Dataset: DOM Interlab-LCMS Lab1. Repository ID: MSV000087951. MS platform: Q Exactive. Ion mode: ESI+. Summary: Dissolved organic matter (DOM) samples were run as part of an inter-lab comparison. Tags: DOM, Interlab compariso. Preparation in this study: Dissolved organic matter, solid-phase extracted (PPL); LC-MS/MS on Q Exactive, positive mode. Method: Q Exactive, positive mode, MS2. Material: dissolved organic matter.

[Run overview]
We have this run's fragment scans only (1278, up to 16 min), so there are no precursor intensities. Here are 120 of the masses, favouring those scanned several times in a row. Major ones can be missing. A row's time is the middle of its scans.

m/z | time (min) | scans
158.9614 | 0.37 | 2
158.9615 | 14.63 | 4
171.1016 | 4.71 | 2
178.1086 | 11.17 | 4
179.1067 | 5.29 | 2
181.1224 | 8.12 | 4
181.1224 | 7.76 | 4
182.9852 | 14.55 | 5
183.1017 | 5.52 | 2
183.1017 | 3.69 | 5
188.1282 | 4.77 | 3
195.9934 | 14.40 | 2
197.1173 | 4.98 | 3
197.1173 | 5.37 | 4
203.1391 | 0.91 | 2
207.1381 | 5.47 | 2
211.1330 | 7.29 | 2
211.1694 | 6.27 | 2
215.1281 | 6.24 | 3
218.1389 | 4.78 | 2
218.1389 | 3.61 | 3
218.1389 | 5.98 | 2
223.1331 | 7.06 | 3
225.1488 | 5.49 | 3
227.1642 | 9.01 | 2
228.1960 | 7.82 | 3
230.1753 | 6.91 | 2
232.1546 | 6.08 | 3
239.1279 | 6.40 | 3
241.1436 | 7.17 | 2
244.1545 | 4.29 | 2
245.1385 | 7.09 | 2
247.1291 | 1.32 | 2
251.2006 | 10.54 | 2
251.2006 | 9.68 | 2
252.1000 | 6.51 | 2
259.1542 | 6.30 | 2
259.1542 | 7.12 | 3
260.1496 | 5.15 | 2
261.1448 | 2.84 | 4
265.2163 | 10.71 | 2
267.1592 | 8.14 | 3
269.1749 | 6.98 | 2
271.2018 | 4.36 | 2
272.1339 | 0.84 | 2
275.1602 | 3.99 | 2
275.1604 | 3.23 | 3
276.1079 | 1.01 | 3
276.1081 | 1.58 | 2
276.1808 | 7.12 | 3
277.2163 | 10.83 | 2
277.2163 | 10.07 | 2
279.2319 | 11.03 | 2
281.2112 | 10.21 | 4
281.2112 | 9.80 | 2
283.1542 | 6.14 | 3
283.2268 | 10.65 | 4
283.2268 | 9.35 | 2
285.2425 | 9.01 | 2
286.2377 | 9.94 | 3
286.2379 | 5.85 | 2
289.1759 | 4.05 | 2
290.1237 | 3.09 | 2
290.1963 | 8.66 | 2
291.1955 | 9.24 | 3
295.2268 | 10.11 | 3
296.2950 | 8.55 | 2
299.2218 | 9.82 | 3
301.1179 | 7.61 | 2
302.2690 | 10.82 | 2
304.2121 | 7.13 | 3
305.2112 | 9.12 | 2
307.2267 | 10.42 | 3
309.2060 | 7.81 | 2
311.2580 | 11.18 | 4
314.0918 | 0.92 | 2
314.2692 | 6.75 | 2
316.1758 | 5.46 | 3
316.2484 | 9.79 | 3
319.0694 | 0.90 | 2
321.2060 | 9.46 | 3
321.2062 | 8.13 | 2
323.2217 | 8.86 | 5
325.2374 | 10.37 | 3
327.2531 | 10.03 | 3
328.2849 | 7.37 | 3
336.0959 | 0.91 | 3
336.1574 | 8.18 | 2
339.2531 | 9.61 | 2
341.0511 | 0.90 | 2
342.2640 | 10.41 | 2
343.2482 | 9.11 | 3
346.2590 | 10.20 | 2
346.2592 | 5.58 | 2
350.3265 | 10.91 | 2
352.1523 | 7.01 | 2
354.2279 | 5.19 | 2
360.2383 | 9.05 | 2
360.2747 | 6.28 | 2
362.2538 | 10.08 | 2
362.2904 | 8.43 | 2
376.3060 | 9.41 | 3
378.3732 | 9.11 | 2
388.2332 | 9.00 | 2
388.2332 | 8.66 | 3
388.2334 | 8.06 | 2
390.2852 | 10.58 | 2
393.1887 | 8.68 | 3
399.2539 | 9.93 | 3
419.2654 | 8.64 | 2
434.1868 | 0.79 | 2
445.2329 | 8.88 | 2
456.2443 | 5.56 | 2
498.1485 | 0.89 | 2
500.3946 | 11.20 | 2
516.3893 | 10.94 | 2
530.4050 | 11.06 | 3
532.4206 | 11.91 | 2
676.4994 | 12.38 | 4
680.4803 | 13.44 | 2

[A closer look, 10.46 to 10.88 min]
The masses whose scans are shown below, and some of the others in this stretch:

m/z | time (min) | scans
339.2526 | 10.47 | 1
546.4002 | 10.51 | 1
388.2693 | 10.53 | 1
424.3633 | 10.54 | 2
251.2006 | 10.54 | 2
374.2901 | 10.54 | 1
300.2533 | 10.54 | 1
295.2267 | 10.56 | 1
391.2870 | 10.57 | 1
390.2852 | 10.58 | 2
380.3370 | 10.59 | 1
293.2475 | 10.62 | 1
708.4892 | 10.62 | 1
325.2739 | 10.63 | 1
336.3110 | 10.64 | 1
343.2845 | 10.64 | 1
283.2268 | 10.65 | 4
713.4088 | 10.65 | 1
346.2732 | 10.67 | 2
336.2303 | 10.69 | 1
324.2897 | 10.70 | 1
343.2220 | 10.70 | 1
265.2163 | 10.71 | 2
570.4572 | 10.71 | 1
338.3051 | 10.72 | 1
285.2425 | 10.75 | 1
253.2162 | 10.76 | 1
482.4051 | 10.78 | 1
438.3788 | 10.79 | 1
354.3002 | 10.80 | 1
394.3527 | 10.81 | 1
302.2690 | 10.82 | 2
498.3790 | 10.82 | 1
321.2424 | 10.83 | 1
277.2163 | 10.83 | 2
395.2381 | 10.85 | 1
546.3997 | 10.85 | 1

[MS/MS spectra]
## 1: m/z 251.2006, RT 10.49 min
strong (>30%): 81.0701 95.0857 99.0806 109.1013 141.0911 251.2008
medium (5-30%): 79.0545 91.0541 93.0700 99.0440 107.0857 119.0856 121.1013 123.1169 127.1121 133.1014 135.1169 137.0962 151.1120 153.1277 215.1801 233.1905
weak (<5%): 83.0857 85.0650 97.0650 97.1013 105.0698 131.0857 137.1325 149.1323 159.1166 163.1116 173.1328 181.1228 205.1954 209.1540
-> Composition C16H27O2+; not identified further.
Fragment ions: 79.0545: C6H7+ (C10H20O2 lost); 81.0701: C6H9+ (C10H18O2 lost); 83.0857: C6H11+ (C10H16O2 lost); 91.0541: C7H7+ (C9H20O2 lost); 93.0700: C7H9+ (C9H18O2 lost); 95.0857: C7H11+ (C9H16O2 lost); 97.0650: C6H9O+ (C10H18O lost); 99.0440: C5H7O2+ (C11H20 lost); 99.0806: C6H11O+ (C10H16O lost); 107.0857: C8H11+ (C8H16O2 lost); 109.1013: C8H13+ (C8H14O2 lost); 119.0856: C9H11+ (C7H16O2 lost); 123.1169: C9H15+ (C7H12O2 lost); 127.1121: C8H15O+ (C8H12O lost); 133.1014: C10H13+ (C6H14O2 lost); 135.1169: C10H15+ (C6H12O2 lost); 137.0962: C9H13O+ (C7H14O lost); 141.0911: C8H13O2+ (C8H14 lost); 149.1323: C11H17+ (C5H10O2 lost); 151.1120: C10H15O+ (C6H12O lost); 153.1277: C10H17O+ (C6H10O lost); 215.1801: C16H23+ (2 H2O lost); 233.1905: C16H25O+ (H2O lost); 251.2008: C16H27O2+ (precursor)

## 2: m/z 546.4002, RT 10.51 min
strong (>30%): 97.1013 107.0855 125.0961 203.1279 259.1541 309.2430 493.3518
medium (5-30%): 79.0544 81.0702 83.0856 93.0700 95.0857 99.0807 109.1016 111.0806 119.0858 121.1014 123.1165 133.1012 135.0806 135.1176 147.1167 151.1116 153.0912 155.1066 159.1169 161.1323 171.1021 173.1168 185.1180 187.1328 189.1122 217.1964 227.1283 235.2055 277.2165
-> Ion formula probably C29H56NO8+.
Fragment ions: 79.0544: C6H7+; 81.0702: C6H9+; 83.0856: C6H11+; 93.0700: C7H9+; 95.0857: C7H11+; 97.1013: C7H13+; 99.0807: C6H11O+; 107.0855: C8H11+; 109.1016: C8H13+; 111.0806: C7H11O+; 119.0858: C9H11+; 123.1165: C9H15+; 125.0961: C8H13O+; 133.1012: C10H13+; 135.0806: C9H11O+; 135.1176: C10H15+; 147.1167: C11H15+; 151.1116: C10H15O+; 153.0912: C9H13O2+; 155.1066: C9H15O2+; 159.1169: C12H15+; 161.1323: C12H17+; 171.1021: C9H15O3+; 173.1168: C9H17O3+; 185.1180: C10H17O3+; 187.1328: C10H19O3+; 189.1122: C9H17O4+; 203.1279: C10H19O4+; 227.1283: C12H19O4+; 235.2055: C16H27O+; 259.1541: C13H23O5+; 277.2165: C18H29O2+; 309.2430: C19H33O3+; 493.3518: C29H49O6+ (2 H2O + NH3 lost)

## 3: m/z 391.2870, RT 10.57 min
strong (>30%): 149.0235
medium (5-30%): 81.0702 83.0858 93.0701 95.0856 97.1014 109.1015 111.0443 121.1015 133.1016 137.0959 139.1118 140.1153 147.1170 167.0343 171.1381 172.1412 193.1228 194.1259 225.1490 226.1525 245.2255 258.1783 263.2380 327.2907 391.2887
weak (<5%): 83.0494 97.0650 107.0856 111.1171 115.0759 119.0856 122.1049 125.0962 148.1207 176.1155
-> Low-mass fragments fit 171.1381 C10H19O2+, 147.1170 C11H15+, 139.1118 C9H15O+, 137.0959 C9H13O+, 133.1016 C10H13+, 111.0443 C6H7O2+, 109.1015 C8H13+, 97.1014 C7H13+, 95.0856 C7H11+, 93.0701 C7H9+, 83.0858 C6H11+, 81.0702 C6H9+. Candidate ion formulas, none certain: C21H43O4S+ 0.10. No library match.

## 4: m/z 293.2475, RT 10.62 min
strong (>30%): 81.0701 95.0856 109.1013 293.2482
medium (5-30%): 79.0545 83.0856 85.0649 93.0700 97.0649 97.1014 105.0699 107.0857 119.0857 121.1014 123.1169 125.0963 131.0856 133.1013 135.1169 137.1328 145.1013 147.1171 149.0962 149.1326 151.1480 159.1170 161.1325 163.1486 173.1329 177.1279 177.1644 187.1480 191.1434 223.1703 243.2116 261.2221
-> Composition C19H33O2+; not identified further. Likely class: Fatty Acyls.
Fragment ions: 79.0545: C6H7+; 81.0701: C6H9+; 83.0856: C6H11+; 85.0649: C5H9O+; 93.0700: C7H9+; 95.0856: C7H11+ (C12H22O2 lost); 97.0649: C6H9O+ (C13H24O lost); 97.1014: C7H13+ (C12H20O2 lost); 105.0699: C8H9+ (C11H24O2 lost); 107.0857: C8H11+ (C11H22O2 lost); 109.1013: C8H13+ (C11H20O2 lost); 119.0857: C9H11+ (C10H22O2 lost); 123.1169: C9H15+ (C10H18O2 lost); 125.0963: C8H13O+ (C11H20O lost); 131.0856: C10H11+; 133.1013: C10H13+ (C9H20O2 lost); 135.1169: C10H15+ (C9H18O2 lost); 137.1328: C10H17+ (C9H16O2 lost); 145.1013: C11H13+; 147.1171: C11H15+ (C8H18O2 lost); 149.0962: C10H13O+ (C9H20O lost); 149.1326: C11H17+ (C8H16O2 lost); 151.1480: C11H19+ (C8H14O2 lost); 159.1170: C12H15+; 161.1325: C12H17+ (C7H16O2 lost); 163.1486: C12H19+ (C7H14O2 lost); 177.1279: C12H17O+ (C7H16O lost); 177.1644: C13H21+ (C6H12O2 lost); 191.1434: C13H19O+ (C6H14O lost); 223.1703: C14H23O2+ (C5H10 lost); 243.2116: C18H27+; 261.2221: C18H29O+ (CH4O lost); 293.2482: C19H33O2+ (precursor)

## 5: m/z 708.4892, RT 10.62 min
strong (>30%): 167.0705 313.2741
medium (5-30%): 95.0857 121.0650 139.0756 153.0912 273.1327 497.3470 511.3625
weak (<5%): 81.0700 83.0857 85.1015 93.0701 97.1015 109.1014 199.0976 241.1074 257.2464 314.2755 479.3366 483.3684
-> Low-mass fragments fit 167.0705 C9H11O3+, 139.0756 C8H11O2+, 121.0650 C8H9O+, 95.0857 C7H11+. No confident formula. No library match.

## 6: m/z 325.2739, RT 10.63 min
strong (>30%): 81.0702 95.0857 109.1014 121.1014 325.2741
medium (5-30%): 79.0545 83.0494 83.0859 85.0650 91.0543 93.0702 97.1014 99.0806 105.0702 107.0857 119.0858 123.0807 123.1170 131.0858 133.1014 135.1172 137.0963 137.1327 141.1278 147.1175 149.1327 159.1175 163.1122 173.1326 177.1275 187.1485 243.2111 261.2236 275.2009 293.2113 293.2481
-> Composition C20H37O3+; not identified further. Likely class: Fatty Acyls.
Fragment ions: 79.0545: C6H7+; 81.0702: C6H9+; 83.0494: C5H7O+; 83.0859: C6H11+; 85.0650: C5H9O+; 91.0543: C7H7+; 93.0702: C7H9+; 95.0857: C7H11+; 97.1014: C7H13+; 99.0806: C6H11O+; 105.0702: C8H9+; 107.0857: C8H11+; 109.1014: C8H13+; 119.0858: C9H11+; 123.0807: C8H11O+; 123.1170: C9H15+; 131.0858: C10H11+; 133.1014: C10H13+; 135.1172: C10H15+ (C10H22O3 lost); 137.0963: C9H13O+ (C11H24O2 lost); 137.1327: C10H17+ (C10H20O3 lost); 141.1278: C9H17O+ (C11H20O2 lost); 147.1175: C11H15+; 149.1327: C11H17+ (C9H20O3 lost); 159.1175: C12H15+; 163.1122: C11H15O+; 173.1326: C13H17+; 177.1275: C12H17O+; 243.2111: C18H27+; 293.2481: C19H33O2+ (CH4O lost); 325.2741: C20H37O3+ (precursor)

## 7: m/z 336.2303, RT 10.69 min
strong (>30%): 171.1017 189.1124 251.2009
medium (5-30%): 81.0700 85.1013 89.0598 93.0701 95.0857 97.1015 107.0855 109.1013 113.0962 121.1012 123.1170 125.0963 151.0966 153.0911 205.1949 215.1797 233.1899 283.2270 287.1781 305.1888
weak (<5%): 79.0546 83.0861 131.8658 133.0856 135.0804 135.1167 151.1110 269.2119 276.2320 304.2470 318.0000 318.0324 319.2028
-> Mass differences fit CH5N to 305.1888. Low-mass fragments fit 171.1017 C9H15O3+, 125.0963 C8H13O+, 123.1170 C9H15+, 113.0962 C7H13O+, 109.1013 C8H13+, 107.0855 C8H11+, 97.1015 C7H13+, 95.0857 C7H11+, 93.0701 C7H9+, 89.0598 C4H9O2+, 85.1013 C6H13+, 81.0700 C6H9+. No confident formula. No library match.

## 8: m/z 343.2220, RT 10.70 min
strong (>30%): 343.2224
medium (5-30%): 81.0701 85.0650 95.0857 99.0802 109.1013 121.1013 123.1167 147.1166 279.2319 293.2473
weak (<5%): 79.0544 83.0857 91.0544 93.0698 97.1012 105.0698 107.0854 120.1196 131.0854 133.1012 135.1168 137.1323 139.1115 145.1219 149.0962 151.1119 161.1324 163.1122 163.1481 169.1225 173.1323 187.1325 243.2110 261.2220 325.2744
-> Low-mass fragments fit 173.1323 C13H17+, 169.1225 C10H17O2+, 163.1481 C12H19+, 163.1122 C11H15O+, 161.1324 C12H17+, 151.1119 C10H15O+, 149.0962 C10H13O+, 147.1166 C11H15+, 139.1115 C9H15O+, 137.1323 C10H17+, 135.1168 C10H15+, 133.1012 C10H13+, 131.0854 C10H11+, 123.1167 C9H15+, 109.1013 C8H13+, 107.0854 C8H11+, 105.0698 C8H9+, 99.0802 C6H11O+, 97.1012 C7H13+, 95.0857 C7H11+, 93.0698 C7H9+, 91.0544 C7H7+, 85.0650 C5H9O+, 83.0857 C6H11+, 81.0701 C6H9+, 79.0544 C6H7+. Candidate ion formulas, none certain: C17H31N2O5+ 0.13. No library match.

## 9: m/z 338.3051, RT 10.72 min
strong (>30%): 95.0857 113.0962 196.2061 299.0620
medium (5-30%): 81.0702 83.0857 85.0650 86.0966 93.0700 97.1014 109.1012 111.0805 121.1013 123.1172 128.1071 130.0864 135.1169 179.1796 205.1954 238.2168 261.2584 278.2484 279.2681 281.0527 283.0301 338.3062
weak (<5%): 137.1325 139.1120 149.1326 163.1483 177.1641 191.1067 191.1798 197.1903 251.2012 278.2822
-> Ion formula probably C21H40NO2+.
Fragment ions: 81.0702: C6H9+; 83.0857: C6H11+; 85.0650: C5H9O+; 86.0966: C5H12N+; 93.0700: C7H9+; 95.0857: C7H11+; 97.1014: C7H13+; 109.1012: C8H13+; 111.0805: C7H11O+; 113.0962: C7H13O+; 123.1172: C9H15+; 128.1071: C7H14NO+; 130.0864: C6H12NO2+; 135.1169: C10H15+; 137.1325: C10H17+; 139.1120: C9H15O+ (C12H25NO lost); 149.1326: C11H17+ (C10H23NO2 lost); 179.1796: C13H23+ (C8H17NO2 lost); 196.2061: C13H26N+ (C8H14O2 lost); 205.1954: C15H25+ (C6H15NO2 lost); 238.2168: C15H28NO+ (C6H12O lost); 261.2584: C19H33+ (C2H7NO2 lost); 278.2484: C18H32NO+ (C3H8O lost); 279.2681: C19H35O+ (C2H5NO lost); 338.3062: C21H40NO2+ (precursor)

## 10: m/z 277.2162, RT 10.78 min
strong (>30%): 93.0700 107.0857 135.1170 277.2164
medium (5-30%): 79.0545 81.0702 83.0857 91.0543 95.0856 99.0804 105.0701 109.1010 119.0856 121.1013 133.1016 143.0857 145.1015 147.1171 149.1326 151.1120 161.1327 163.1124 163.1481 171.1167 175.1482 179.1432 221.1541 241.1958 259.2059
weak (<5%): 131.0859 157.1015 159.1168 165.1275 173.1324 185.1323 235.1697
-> Composition C18H29O2+; not identified further.
Fragment ions: 79.0545: C6H7+ (C12H22O2 lost); 81.0702: C6H9+ (C12H20O2 lost); 83.0857: C6H11+ (C12H18O2 lost); 91.0543: C7H7+ (C11H22O2 lost); 93.0700: C7H9+ (C11H20O2 lost); 95.0856: C7H11+ (C11H18O2 lost); 99.0804: C6H11O+ (C12H18O lost); 105.0701: C8H9+ (C10H20O2 lost); 107.0857: C8H11+ (C10H18O2 lost); 109.1010: C8H13+ (C10H16O2 lost); 119.0856: C9H11+ (C9H18O2 lost); 131.0859: C10H11+ (C8H18O2 lost); 133.1016: C10H13+ (C8H16O2 lost); 135.1170: C10H15+ (C8H14O2 lost); 143.0857: C11H11+; 145.1015: C11H13+ (C7H16O2 lost); 147.1171: C11H15+ (C7H14O2 lost); 149.1326: C11H17+ (C7H12O2 lost); 151.1120: C10H15O+ (C8H14O lost); 159.1168: C12H15+ (C6H14O2 lost); 161.1327: C12H17+ (C6H12O2 lost); 163.1124: C11H15O+ (C7H14O lost); 163.1481: C12H19+ (C6H10O2 lost); 165.1275: C11H17O+ (C7H12O lost); 173.1324: C13H17+ (C5H12O2 lost); 175.1482: C13H19+ (C5H10O2 lost); 179.1432: C12H19O+ (C6H10O lost); 221.1541: C14H21O2+ (C4H8 lost); 235.1697: C15H23O2+ (C3H6 lost); 241.1958: C18H25+ (2 H2O lost); 259.2059: C18H27O+ (H2O lost); 277.2164: C18H29O2+ (precursor)

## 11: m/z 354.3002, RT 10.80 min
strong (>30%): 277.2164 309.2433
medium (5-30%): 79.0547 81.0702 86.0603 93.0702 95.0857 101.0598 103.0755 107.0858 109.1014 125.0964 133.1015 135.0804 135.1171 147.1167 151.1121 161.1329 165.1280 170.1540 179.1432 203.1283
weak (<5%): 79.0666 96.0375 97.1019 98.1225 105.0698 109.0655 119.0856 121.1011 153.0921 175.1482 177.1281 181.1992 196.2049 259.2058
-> Composition C21H40NO3+; not identified further.
Fragment ions: 79.0547: C6H7+; 81.0702: C6H9+; 93.0702: C7H9+; 95.0857: C7H11+; 101.0598: C5H9O2+; 103.0755: C5H11O2+; 105.0698: C8H9+; 107.0858: C8H11+; 109.1014: C8H13+; 125.0964: C8H13O+; 133.1015: C10H13+; 135.0804: C9H11O+; 135.1171: C10H15+; 147.1167: C11H15+; 151.1121: C10H15O+; 153.0921: C9H13O2+; 161.1329: C12H17+; 165.1280: C11H17O+ (C10H23NO2 lost); 170.1540: C10H20NO+ (C11H20O2 lost); 175.1482: C13H19+; 177.1281: C12H17O+; 179.1432: C12H19O+ (C9H21NO2 lost); 259.2058: C18H27O+; 277.2164: C18H29O2+; 309.2433: C19H33O3+ (C2H7N lost)

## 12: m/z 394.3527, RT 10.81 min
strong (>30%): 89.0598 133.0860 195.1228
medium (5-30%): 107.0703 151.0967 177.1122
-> C21H48NO5+; most likely C21H44O5 as [M+NH4]+. No structure assigned. Likely class: Organooxygen compounds.
Fragment ions: 107.0703: C4H11O3+; 151.0967: C6H15O4+; 195.1228: C8H19O5+ (C13H29N lost)
Structure candidates for C21H44O5 [M+NH4]+, most likely first: 2-[2-[2-(2-tridecoxyethoxy)ethoxy]ethoxy]ethanol, CCCCCCCCCCCCCOCCOCCOCCOCCO, p=0.13; 2-[2-[2-(2-tridecan-7-yloxyethoxy)ethoxy]ethoxy]ethanol, CCCCCCC(CCCCCC)OCCOCCOCCOCCO, p=0.06; CCCCCCCCCCCC(C)OCCOCCOCCOCCO (in silico), p=0.04; something else, p=0.77

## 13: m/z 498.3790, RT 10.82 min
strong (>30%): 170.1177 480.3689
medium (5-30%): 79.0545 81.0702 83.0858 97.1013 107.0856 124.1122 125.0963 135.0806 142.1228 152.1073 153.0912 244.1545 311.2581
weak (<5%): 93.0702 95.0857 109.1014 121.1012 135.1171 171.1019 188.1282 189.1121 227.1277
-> C28H52NO6+; most likely C28H51NO6 as [M+H]+. No structure assigned. Likely class: Glycerolipids.
Fragment ions: 79.0545: C6H7+; 81.0702: C6H9+; 83.0858: C6H11+; 97.1013: C7H13+; 107.0856: C8H11+; 124.1122: C8H14N+; 125.0963: C8H13O+; 135.0806: C9H11O+; 142.1228: C8H16NO+; 152.1073: C9H14NO+; 153.0912: C9H13O2+; 170.1177: C9H16NO2+; 189.1121: C9H17O4+; 227.1277: C12H19O4+; 244.1545: C12H22NO4+; 311.2581: C19H35O3+ (C9H17NO3 lost); 480.3689: C28H50NO5+ (H2O lost)
Structure candidates for C28H51NO6 [M+H]+, most likely first: CCCCCCC=CCCCCCCCC(=O)OC(CO)COC(=O)CCCCCCCC(N)=O (in silico), p=0.09; CCCCCCC=CCCCCCCCC(=O)OCC(O)COC(=O)CCCCCCCC(N)=O (in silico), p=0.04; something else, p=0.87

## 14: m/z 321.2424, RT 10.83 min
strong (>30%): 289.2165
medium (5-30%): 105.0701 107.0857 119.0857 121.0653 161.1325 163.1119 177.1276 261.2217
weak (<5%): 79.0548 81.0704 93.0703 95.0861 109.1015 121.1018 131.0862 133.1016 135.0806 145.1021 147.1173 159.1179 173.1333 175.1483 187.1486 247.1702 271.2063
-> Composition C20H33O3+; not identified further.
Fragment ions: 105.0701: C8H9+; 107.0857: C8H11+; 119.0857: C9H11+; 121.0653: C8H9O+; 133.1016: C10H13+ (C10H20O3 lost); 135.0806: C9H11O+ (C11H22O2 lost); 147.1173: C11H15+ (C9H18O3 lost); 161.1325: C12H17+ (C8H16O3 lost); 163.1119: C11H15O+ (C9H18O2 lost); 177.1276: C12H17O+ (C8H16O2 lost); 261.2217: C18H29O+ (C2H4O2 lost); 271.2063: C19H27O+; 289.2165: C19H29O2+ (CH4O lost)

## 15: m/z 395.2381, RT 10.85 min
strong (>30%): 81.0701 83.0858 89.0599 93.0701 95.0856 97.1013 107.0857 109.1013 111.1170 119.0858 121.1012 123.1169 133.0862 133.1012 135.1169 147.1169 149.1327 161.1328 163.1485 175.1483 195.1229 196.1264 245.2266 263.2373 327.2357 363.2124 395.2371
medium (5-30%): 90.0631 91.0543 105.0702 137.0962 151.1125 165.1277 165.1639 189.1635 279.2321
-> Mass differences fit CH4O to 363.2124. Low-mass fragments fit 165.1639 C12H21+, 165.1277 C11H17O+, 163.1485 C12H19+, 161.1328 C12H17+, 149.1327 C11H17+, 147.1169 C11H15+, 137.0962 C9H13O+, 135.1169 C10H15+, 133.1012 C10H13+, 133.0862 C6H13O3+, 123.1169 C9H15+, 119.0858 C9H11+, 111.1170 C8H15+, 109.1013 C8H13+, 107.0857 C8H11+, 105.0702 C8H9+, 97.1013 C7H13+, 95.0856 C7H11+, 93.0701 C7H9+, 91.0543 C7H7+, 89.0599 C4H9O2+, 83.0858 C6H11+, 81.0701 C6H9+. Candidate ion formulas, none certain: C19H40O4PS+ 0.19. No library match.

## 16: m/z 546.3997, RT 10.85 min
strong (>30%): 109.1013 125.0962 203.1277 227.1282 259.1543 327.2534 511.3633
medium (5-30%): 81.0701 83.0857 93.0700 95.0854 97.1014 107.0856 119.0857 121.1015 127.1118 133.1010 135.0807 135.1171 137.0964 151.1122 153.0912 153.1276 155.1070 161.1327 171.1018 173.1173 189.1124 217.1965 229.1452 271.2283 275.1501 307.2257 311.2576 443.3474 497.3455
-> C29H56NO8+; most likely C29H52O8 as [M+NH4]+. No structure assigned.
Fragment ions: 81.0701: C6H9+; 83.0857: C6H11+; 93.0700: C7H9+; 95.0854: C7H11+; 97.1014: C7H13+; 107.0856: C8H11+; 109.1013: C8H13+; 119.0857: C9H11+; 125.0962: C8H13O+; 127.1118: C8H15O+; 133.1010: C10H13+; 135.0807: C9H11O+; 135.1171: C10H15+; 137.0964: C9H13O+; 151.1122: C10H15O+; 153.0912: C9H13O2+; 153.1276: C10H17O+; 155.1070: C9H15O2+; 161.1327: C12H17+; 171.1018: C9H15O3+; 173.1173: C9H17O3+; 189.1124: C9H17O4+; 203.1277: C10H19O4+; 227.1282: C12H19O4+; 259.1543: C13H23O5+; 275.1501: C13H23O6+; 311.2576: C19H35O3+; 327.2534: C19H35O4+; 511.3633: C29H51O7+ (H2O + NH3 lost)

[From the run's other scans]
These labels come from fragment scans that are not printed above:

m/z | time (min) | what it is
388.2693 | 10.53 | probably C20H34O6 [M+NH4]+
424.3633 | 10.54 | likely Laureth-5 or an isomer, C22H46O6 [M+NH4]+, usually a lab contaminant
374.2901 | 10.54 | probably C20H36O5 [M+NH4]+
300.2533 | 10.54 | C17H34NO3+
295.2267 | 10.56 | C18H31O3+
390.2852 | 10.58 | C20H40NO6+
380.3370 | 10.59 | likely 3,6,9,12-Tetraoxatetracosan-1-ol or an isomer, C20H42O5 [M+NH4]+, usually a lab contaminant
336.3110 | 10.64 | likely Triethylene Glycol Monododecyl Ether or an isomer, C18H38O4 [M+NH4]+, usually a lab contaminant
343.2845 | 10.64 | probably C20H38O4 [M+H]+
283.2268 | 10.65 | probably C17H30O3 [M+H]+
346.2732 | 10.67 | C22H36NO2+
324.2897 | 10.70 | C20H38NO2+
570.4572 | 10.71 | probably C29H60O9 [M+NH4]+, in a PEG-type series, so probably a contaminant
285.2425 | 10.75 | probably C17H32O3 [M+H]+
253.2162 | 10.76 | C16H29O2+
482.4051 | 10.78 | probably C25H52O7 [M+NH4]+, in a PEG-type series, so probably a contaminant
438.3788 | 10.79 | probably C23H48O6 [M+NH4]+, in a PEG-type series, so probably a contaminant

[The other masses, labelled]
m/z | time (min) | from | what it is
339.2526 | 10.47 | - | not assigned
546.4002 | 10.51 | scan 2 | tentatively C29H56NO8+
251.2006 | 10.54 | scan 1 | C16H27O2+
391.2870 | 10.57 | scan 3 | not assigned
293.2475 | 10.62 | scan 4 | C19H33O2+
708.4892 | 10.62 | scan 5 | not assigned
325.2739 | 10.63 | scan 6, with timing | probably [M+H-H2O]+ of the molecule that gives 343.2845 (C20H38O4)
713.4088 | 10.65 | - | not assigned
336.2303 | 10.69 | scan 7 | not assigned
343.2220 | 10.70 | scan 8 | not assigned
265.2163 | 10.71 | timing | probably [M+H-H2O]+ of the molecule that gives 283.2268 (C17H30O3)
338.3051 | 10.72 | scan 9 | tentatively C21H40NO2+
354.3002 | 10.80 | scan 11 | C21H40NO3+
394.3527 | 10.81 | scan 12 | probably C21H44O5 [M+NH4]+, in a PEG-type series, so probably a contaminant
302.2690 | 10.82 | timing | probably [M+NH4]+ of the molecule that gives 285.2425 (C17H32O3)
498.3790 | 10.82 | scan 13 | probably C28H51NO6 [M+H]+
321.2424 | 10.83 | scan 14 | C20H33O3+
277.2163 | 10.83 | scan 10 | C18H29O2+
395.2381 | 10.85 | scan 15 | not assigned
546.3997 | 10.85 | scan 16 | probably C29H52O8 [M+NH4]+

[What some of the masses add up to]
- At 10.64 min, 2 masses probably come from one molecule, C20H38O4: 343.2845 [M+H]+ and 325.2739 [M+H-H2O]+.
- At 10.65 min, 2 masses probably come from one molecule, C17H30O3: 283.2268 [M+H]+ and 265.2163 [M+H-H2O]+.
- At 10.75 min, 2 masses probably come from one molecule, C17H32O3: 285.2425 [M+H]+ and 302.2690 [M+NH4]+.